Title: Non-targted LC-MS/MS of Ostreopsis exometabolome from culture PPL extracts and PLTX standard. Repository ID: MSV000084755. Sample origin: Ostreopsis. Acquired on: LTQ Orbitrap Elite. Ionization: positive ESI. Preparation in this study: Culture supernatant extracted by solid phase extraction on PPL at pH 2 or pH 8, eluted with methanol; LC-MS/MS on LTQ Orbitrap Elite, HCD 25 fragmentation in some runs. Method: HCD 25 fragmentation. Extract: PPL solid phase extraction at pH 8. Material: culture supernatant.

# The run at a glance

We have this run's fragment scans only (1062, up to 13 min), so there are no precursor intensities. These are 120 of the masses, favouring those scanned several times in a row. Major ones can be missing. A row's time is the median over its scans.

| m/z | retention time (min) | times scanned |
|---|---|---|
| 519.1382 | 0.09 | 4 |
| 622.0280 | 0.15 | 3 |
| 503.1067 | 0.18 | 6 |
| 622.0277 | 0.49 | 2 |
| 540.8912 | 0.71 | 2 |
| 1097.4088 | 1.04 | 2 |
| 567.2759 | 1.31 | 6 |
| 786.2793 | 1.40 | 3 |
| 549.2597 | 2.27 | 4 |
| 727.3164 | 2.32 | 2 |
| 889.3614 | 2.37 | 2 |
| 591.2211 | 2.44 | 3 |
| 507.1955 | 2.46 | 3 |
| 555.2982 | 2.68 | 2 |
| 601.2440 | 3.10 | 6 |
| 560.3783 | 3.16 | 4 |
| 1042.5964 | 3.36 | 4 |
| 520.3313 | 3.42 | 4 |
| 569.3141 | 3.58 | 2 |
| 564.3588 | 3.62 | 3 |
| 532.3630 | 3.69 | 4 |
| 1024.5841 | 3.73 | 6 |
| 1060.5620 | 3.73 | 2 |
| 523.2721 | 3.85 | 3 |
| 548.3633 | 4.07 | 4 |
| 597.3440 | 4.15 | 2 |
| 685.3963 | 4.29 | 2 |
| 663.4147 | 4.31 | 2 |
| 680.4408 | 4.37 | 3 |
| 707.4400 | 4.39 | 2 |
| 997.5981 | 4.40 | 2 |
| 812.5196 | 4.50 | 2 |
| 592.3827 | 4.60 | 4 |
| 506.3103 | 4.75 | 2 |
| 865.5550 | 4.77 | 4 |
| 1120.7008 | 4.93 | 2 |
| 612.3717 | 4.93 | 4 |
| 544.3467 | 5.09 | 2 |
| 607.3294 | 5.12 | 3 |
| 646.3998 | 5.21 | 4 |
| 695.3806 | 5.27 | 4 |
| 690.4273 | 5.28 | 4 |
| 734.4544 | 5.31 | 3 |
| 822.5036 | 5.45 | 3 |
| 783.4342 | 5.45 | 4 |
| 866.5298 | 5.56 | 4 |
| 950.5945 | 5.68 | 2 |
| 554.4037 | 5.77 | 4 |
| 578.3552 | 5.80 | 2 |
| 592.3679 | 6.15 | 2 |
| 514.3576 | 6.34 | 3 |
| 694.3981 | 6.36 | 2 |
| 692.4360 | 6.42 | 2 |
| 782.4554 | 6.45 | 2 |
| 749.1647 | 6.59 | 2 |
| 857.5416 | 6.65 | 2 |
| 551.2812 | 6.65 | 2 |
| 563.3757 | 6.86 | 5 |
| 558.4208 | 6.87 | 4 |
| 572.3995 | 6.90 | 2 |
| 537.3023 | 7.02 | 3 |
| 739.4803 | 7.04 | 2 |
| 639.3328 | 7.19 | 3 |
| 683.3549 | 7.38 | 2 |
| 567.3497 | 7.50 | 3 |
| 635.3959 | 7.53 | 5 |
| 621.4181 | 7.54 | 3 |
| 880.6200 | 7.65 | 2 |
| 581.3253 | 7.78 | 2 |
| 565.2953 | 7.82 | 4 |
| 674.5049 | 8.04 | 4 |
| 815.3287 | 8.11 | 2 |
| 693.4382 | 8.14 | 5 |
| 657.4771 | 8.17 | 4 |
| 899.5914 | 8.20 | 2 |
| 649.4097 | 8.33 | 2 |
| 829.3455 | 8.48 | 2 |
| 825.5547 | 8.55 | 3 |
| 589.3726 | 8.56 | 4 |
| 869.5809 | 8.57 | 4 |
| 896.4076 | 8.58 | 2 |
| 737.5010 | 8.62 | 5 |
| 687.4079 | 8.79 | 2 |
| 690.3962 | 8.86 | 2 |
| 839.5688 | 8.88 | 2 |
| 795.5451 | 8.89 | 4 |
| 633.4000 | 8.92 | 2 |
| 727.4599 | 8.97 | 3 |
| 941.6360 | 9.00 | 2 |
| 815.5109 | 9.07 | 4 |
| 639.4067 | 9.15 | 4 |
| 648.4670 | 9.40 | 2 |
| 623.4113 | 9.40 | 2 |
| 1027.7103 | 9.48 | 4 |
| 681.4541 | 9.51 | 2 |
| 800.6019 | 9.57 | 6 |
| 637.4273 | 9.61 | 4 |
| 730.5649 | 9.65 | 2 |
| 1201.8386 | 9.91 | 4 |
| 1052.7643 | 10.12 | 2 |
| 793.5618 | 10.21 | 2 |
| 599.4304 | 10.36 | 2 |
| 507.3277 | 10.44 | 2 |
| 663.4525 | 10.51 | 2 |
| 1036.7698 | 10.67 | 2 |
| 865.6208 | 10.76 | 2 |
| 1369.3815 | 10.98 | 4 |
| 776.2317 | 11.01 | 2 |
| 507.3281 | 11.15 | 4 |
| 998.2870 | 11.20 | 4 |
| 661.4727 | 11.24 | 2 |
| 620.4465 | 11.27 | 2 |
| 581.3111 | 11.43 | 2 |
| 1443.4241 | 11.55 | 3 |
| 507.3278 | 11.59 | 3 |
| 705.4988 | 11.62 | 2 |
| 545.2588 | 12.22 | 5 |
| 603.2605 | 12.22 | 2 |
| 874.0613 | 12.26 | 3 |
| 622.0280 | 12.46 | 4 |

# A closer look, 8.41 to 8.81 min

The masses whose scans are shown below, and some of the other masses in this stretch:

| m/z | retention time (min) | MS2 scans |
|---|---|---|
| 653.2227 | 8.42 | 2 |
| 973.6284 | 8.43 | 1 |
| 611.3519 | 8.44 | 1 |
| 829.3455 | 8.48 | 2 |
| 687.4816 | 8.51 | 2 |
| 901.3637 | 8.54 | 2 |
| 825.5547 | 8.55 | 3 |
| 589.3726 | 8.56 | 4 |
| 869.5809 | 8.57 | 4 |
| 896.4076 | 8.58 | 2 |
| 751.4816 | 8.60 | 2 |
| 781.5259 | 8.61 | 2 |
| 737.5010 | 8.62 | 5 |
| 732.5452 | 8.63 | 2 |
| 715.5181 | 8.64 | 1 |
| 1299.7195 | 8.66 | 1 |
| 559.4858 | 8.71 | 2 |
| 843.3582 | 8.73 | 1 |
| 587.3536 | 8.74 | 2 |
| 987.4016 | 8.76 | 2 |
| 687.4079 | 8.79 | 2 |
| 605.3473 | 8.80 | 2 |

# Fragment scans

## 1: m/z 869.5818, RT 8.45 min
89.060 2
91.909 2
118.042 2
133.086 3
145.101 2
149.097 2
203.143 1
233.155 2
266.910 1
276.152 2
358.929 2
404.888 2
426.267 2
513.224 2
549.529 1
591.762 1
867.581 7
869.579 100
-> Tentative composition C42H86NaO16+. Another ion of the same compound would help confirm this.

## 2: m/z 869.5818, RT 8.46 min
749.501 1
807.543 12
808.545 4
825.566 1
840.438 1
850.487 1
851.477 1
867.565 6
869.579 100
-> C42H86NaO16+; most likely C42H86O16 as [M+Na]+. No structure assigned. Another ion of the same compound would help confirm this. Estimated probability 0.71.

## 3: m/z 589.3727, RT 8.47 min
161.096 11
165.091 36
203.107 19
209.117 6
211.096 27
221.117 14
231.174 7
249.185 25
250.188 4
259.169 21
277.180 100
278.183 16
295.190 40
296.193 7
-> Ion formula C34H53O8+; adduct and structure open. Estimated probability 0.95.
Peak formulas, by exact mass: 161.096 = C11H13O+ | 165.091 = C10H13O2+ | 203.107 = C13H15O2+ | 209.117 = C12H17O3+ | 211.096 = C11H15O4+ | 221.117 = C13H17O3+ | 231.174 = C16H23O+ | 249.185 = C16H25O2+ | 259.169 = C17H23O2+ | 277.180 = C17H25O3+ | 295.190 = C17H27O4+

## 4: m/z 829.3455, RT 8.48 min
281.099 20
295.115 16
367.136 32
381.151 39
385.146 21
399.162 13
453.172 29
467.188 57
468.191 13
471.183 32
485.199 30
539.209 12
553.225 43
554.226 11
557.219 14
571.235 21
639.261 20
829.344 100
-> Tentative composition C37H58NaO19+. Estimated probability 0.59.
Peak formulas, by exact mass: 281.099 = C12H18NaO6+ | 295.115 = C13H20NaO6+ | 367.136 = C16H24NaO8+ | 381.151 = C17H26NaO8+ | 385.146 = C16H26NaO9+ | 471.183 = C20H32NaO11+ | 557.219 = C24H38NaO13+ | 829.344 = C37H58NaO19+ precursor

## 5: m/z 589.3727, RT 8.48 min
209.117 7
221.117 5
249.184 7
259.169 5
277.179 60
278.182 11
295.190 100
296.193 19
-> Tentative composition C34H53O8+. Estimated probability 0.84.
Peak formulas, by exact mass: 209.117 = C12H17O3+ | 221.117 = C13H17O3+ | 249.184 = C16H25O2+ | 259.169 = C17H23O2+ | 277.179 = C17H25O3+ | 295.190 = C17H27O4+

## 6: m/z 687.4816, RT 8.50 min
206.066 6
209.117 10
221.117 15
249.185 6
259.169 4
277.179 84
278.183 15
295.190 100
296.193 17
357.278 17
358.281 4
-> Tentative composition C41H67O8+. Estimated probability 0.60.
Peak formulas, by exact mass: 209.117 = C12H17O3+ | 221.117 = C13H17O3+ | 249.185 = C16H25O2+ | 259.169 = C17H23O2+ | 277.179 = C17H25O3+ | 295.190 = C17H27O4+ | 357.278 = C24H37O2+

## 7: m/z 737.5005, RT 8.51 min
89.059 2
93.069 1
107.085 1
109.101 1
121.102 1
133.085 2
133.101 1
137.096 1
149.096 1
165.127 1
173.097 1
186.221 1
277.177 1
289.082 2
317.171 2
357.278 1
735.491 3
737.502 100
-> Fragments with one fitting formula: 149.096 C10H13O+, 121.102 C9H13+, 109.101 C8H13+, 107.085 C8H11+, 93.069 C7H9+, 89.059 C4H9O2+. Often a marker: 89.059 (polyethylene glycol unit); isomers are possible. No confident formula. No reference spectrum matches.

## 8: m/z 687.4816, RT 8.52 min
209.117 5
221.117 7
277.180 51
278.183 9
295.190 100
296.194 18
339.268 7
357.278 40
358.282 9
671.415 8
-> Tentative composition C41H67O8+. Estimated probability 0.60.
Peak formulas, by exact mass: 209.117 = C12H17O3+ | 221.117 = C13H17O3+ | 277.180 = C17H25O3+ | 295.190 = C17H27O4+ | 339.268 = C24H35O+ | 357.278 = C24H37O2+

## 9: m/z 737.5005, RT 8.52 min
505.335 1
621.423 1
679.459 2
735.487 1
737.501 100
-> Likely PPG (12), CC(O)COC(C)COC(C)COC(C)COC(C)COC(C)COC(C)COC(C)COC(C)COC(C)COC(C)COC(C)CO (C36H74O13, [M+Na]+). Estimated probability 0.88. Class: Organooxygen compounds. Another ion of the same compound would help confirm this.
Peak formulas, by exact mass: 505.335 = C24H50NaO9+ | 737.501 = C36H74NaO13+ precursor

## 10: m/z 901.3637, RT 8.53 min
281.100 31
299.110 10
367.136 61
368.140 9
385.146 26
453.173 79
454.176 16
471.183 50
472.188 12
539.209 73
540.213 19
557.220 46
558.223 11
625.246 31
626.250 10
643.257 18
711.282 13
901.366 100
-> Likely CC(O)CC(=O)OC(C)CC(=O)OC(C)CC(=O)OC(C)CC(=O)OC(C)CC(=O)OC(C)CC(=O)OC(C)CC(=O)OC(C)CC(=O)OC(C)CC(=O)OC(C)CC(=O)O (C40H62O21, [M+Na]+). Estimated probability 0.75.
Peak formulas, by exact mass: 281.100 = C12H18NaO6+ | 299.110 = C12H20NaO7+ | 367.136 = C16H24NaO8+ | 385.146 = C16H26NaO9+ | 901.366 = C40H62NaO21+ precursor
Ranked candidates for C40H62O21 [M+Na]+: 0.75 CC(O)CC(=O)OC(C)CC(=O)OC(C)CC(=O)OC(C)CC(=O)OC(C)CC(=O)OC(C)CC(=O)OC(C)CC(=O)OC(C)CC(=O)OC(C)CC(=O)OC(C)CC(=O)O | 0.25 other

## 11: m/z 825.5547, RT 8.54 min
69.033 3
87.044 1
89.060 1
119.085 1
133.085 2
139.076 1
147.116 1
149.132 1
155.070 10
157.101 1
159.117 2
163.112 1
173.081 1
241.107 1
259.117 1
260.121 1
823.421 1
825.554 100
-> Fragments with one fitting formula: 163.112 C11H15O+, 159.117 C12H15+, 157.101 C12H13+, 155.070 C8H11O3+, 149.132 C11H17+, 147.116 C11H15+, 119.085 C9H11+, 89.060 C4H9O2+, 87.044 C4H7O2+. No confident formula. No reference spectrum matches.

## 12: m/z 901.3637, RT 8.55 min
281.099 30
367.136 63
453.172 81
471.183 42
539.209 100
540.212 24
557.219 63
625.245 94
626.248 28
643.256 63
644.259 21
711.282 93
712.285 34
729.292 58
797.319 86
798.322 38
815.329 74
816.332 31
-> Likely CC(O)CC(=O)OC(C)CC(=O)OC(C)CC(=O)OC(C)CC(=O)OC(C)CC(=O)OC(C)CC(=O)OC(C)CC(=O)OC(C)CC(=O)OC(C)CC(=O)OC(C)CC(=O)O (C40H62O21, [M+Na]+). Estimated probability 0.75.
Peak formulas, by exact mass: 281.099 = C12H18NaO6+ | 367.136 = C16H24NaO8+ | 453.172 = C20H30NaO10+ | 471.183 = C20H32NaO11+
Ranked candidates for C40H62O21 [M+Na]+: 0.75 CC(O)CC(=O)OC(C)CC(=O)OC(C)CC(=O)OC(C)CC(=O)OC(C)CC(=O)OC(C)CC(=O)OC(C)CC(=O)OC(C)CC(=O)OC(C)CC(=O)OC(C)CC(=O)O | 0.25 other

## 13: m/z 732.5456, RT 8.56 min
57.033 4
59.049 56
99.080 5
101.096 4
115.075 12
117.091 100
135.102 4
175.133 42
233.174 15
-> Elutes with scan 9, and together they fit one molecule, C36H74O13, as [M+Na]+ there and [M+NH4]+ here. C36H74O13, seen as [M+NH4]+; assigned to PPG (12), CC(O)COC(C)COC(C)COC(C)COC(C)COC(C)COC(C)COC(C)COC(C)COC(C)COC(C)COC(C)CO. Estimated probability 0.93.
Peak formulas, by exact mass: 57.033 = C3H5O+ | 59.049 = C3H7O+ | 99.080 = C6H11O+ | 101.096 = C6H13O+ | 115.075 = C6H11O2+ | 117.091 = C6H13O2+ | 135.102 = C6H15O3+ | 175.133 = C9H19O3+ | 233.174 = C12H25O4+
Ranked candidates for C36H74O13 [M+NH4]+: 0.93 PPG (12), CC(O)COC(C)COC(C)COC(C)COC(C)COC(C)COC(C)COC(C)COC(C)COC(C)COC(C)COC(C)CO | 0.07 other

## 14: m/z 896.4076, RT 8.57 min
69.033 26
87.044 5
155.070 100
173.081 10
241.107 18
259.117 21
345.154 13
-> Appears at about the same time as scan 10, and the two masses fit one molecule, C40H62O21, as [M+Na]+ there and [M+NH4]+ here. Likely CC(O)CC(=O)OC(C)CC(=O)OC(C)CC(=O)OC(C)CC(=O)OC(C)CC(=O)OC(C)CC(=O)OC(C)CC(=O)OC(C)CC(=O)OC(C)CC(=O)OC(C)CC(=O)O (C40H62O21, [M+NH4]+). Estimated probability 0.74. Class: Carboxylic acids and derivatives.
Peak formulas, by exact mass: 69.033 = C4H5O+ | 87.044 = C4H7O2+ | 155.070 = C8H11O3+ | 173.081 = C8H13O4+ | 241.107 = C12H17O5+ | 259.117 = C12H19O6+ | 345.154 = C16H25O8+
Ranked candidates for C40H62O21 [M+NH4]+: 0.74 CC(O)CC(=O)OC(C)CC(=O)OC(C)CC(=O)OC(C)CC(=O)OC(C)CC(=O)OC(C)CC(=O)OC(C)CC(=O)OC(C)CC(=O)OC(C)CC(=O)OC(C)CC(=O)O | 0.26 other

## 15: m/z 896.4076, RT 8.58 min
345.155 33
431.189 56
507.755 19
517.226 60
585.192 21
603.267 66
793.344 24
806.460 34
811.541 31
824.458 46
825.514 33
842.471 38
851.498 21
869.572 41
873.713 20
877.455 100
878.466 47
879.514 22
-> Comes out with scan 10, and together they fit one molecule, C40H62O21, as [M+Na]+ there and [M+NH4]+ here. That would make the ion C40H66NO21+.

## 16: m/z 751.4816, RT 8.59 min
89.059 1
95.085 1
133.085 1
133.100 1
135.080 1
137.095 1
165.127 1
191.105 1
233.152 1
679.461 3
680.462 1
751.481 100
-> Tentative composition C36H72NaO14+. Another ion of the same compound would help confirm this. Estimated probability 0.71.
Peak formulas, by exact mass: 89.059 = C4H9O2+ | 95.085 = C7H11+ | 135.080 = C9H11O+ | 137.095 = C9H13O+ | 165.127 = C11H17O+ | 233.152 = C15H21O2+ | 751.481 = C36H72NaO14+ precursor

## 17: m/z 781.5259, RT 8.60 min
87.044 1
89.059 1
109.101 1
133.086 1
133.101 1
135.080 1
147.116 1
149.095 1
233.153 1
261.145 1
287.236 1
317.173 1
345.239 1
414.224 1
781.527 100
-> Tentative composition C38H78NaO14+. Another ion of the same compound would help confirm this. Estimated probability 0.63.
Peak formulas, by exact mass: 87.044 = C4H7O2+ | 89.059 = C4H9O2+ | 109.101 = C8H13+ | 135.080 = C9H11O+ | 147.116 = C11H15+ | 149.095 = C10H13O+ | 233.153 = C15H21O2+ | 287.236 = C20H31O+ | 781.527 = C38H78NaO14+ precursor

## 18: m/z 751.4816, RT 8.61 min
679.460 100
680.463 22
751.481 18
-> Tentative composition C36H72NaO14+. Another ion of the same compound would help confirm this. Estimated probability 0.76.

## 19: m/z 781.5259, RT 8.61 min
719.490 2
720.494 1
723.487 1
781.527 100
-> C38H78NaO14+; most likely C38H78O14 as [M+Na]+. No structure assigned. Another ion of the same compound would help confirm this. Estimated probability 0.70.

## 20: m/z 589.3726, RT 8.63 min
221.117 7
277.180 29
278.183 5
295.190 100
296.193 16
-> Tentative composition C34H53O8+. Estimated probability 0.84.
Peak formulas, by exact mass: 221.117 = C13H17O3+ | 277.180 = C17H25O3+ | 295.190 = C17H27O4+

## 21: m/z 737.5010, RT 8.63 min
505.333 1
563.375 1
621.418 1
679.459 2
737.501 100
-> Likely PPG (12), CC(O)COC(C)COC(C)COC(C)COC(C)COC(C)COC(C)COC(C)COC(C)COC(C)COC(C)COC(C)CO (C36H74O13, [M+Na]+). Another ion of the same compound would help confirm this. Estimated probability 0.89.
Peak formulas, by exact mass: 505.333 = C24H50NaO9+ | 563.375 = C27H56NaO10+ loss of C9H18O3 | 621.418 = C30H62NaO11+ loss of C6H12O2 | 737.501 = C36H74NaO13+ precursor

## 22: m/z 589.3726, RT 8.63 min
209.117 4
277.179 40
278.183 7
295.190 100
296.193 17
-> Tentative composition C34H53O8+. Estimated probability 0.84.
Peak formulas, by exact mass: 209.117 = C12H17O3+ | 277.179 = C17H25O3+ | 295.190 = C17H27O4+

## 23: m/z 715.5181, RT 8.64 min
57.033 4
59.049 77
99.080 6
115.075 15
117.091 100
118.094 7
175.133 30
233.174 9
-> Elutes with scan 9, and together they fit one molecule, C36H74O13, as [M+Na]+ there and [M+H]+ here. C36H74O13, seen as [M+H]+; assigned to PPG (12), CC(O)COC(C)COC(C)COC(C)COC(C)COC(C)COC(C)COC(C)COC(C)COC(C)COC(C)COC(C)CO. Estimated probability 0.94.
Peak formulas, by exact mass: 57.033 = C3H5O+ | 59.049 = C3H7O+ | 99.080 = C6H11O+ | 115.075 = C6H11O2+ | 117.091 = C6H13O2+ | 175.133 = C9H19O3+ | 233.174 = C12H25O4+
Ranked candidates for C36H74O13 [M+H]+: 0.94 PPG (12), CC(O)COC(C)COC(C)COC(C)COC(C)COC(C)COC(C)COC(C)COC(C)COC(C)COC(C)COC(C)CO | 0.06 other

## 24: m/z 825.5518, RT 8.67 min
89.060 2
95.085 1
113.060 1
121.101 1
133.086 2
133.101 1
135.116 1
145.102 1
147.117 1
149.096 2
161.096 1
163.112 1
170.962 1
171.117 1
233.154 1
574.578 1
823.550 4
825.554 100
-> Fragments with one fitting formula: 171.117 C13H15+, 163.112 C11H15O+, 149.096 C10H13O+, 147.117 C11H15+, 135.116 C10H15+, 121.101 C9H13+, 113.060 C6H9O2+, 95.085 C7H11+, 89.060 C4H9O2+. Often a marker: 89.060 (polyethylene glycol unit); isomers are possible. No confident formula. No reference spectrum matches.

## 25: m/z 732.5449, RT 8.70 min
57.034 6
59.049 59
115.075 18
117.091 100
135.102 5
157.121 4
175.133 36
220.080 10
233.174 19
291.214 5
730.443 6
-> Comes out with scan 9, and the two masses fit one molecule, C36H74O13, as [M+Na]+ there and [M+NH4]+ here. C36H74O13, seen as [M+NH4]+; assigned to PPG (12), CC(O)COC(C)COC(C)COC(C)COC(C)COC(C)COC(C)COC(C)COC(C)COC(C)COC(C)COC(C)CO. Estimated probability 0.92.
Peak formulas, by exact mass: 57.034 = C3H5O+ | 59.049 = C3H7O+ | 115.075 = C6H11O2+ | 117.091 = C6H13O2+ | 135.102 = C6H15O3+ | 157.121 = C9H17O2+ | 175.133 = C9H19O3+ | 220.080 = C8H14NO6+ | 233.174 = C12H25O4+
Ranked candidates for C36H74O13 [M+NH4]+: 0.92 PPG (12), CC(O)COC(C)COC(C)COC(C)COC(C)COC(C)COC(C)COC(C)COC(C)COC(C)COC(C)COC(C)CO | 0.08 other

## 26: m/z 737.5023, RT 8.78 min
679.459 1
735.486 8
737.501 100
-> Ion formula C36H74NaO13+; adduct and structure open. Another ion of the same compound would help confirm this.

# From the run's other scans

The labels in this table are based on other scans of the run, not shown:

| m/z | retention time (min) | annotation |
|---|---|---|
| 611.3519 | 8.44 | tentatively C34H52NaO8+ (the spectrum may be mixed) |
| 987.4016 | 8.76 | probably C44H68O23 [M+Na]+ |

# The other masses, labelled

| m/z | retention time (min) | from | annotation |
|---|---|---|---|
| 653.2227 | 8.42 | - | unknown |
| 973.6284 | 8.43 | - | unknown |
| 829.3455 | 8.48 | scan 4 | tentatively C37H58NaO19+ |
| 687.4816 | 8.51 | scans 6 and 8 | tentatively C41H67O8+ |
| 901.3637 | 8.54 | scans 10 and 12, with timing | probably [M+Na]+ of the molecule that gives 896.4076 (C40H62O21) |
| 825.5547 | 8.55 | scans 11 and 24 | unknown |
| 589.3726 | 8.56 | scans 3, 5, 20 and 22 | C34H53O8+ |
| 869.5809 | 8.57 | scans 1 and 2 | probably C42H86O16 [M+Na]+ |
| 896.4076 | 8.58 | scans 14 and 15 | likely CC(O)CC(=O)OC(C)CC(=O)OC(C)CC(=O)OC(C)CC(=O)OC(C)CC(=O)OC(C)CC(=O)OC(C)CC(=O)OC(C)CC(=O)OC(C)CC(=O)OC(C)CC(=O)O, C40H62O21 [M+NH4]+ |
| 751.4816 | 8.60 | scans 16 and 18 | tentatively C36H72NaO14+ |
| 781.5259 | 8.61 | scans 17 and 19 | probably C38H78O14 [M+Na]+ |
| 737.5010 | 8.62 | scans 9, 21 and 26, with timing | probably [M+Na]+ of the molecule that gives 715.5181 (PPG (12)), usually a lab contaminant |
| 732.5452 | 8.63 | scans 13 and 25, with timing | probably [M+NH4]+ of the molecule that gives 715.5181 (PPG (12)), usually a lab contaminant |
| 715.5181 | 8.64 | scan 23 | PPG (12), C36H74O13 [M+H]+, usually a lab contaminant |
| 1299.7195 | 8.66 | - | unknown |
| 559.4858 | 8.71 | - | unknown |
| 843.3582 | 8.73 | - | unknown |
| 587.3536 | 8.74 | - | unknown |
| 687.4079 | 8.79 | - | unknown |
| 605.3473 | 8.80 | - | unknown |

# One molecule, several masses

- At 8.58 min, 2 masses probably come from one molecule, likely CC(O)CC(=O)OC(C)CC(=O)OC(C)CC(=O)OC(C)CC(=O)OC(C)CC(=O)OC(C)CC(=O)OC(C)CC(=O)OC(C)CC(=O)OC(C)CC(=O)OC(C)CC(=O)O (C40H62O21): 896.4076 [M+NH4]+ and 901.3637 [M+Na]+.
- At 8.64 min, 3 masses probably come from one molecule, PPG (12) (C36H74O13), usually a lab contaminant: 715.5181 [M+H]+, 737.5010 [M+Na]+ and 732.5452 [M+NH4]+.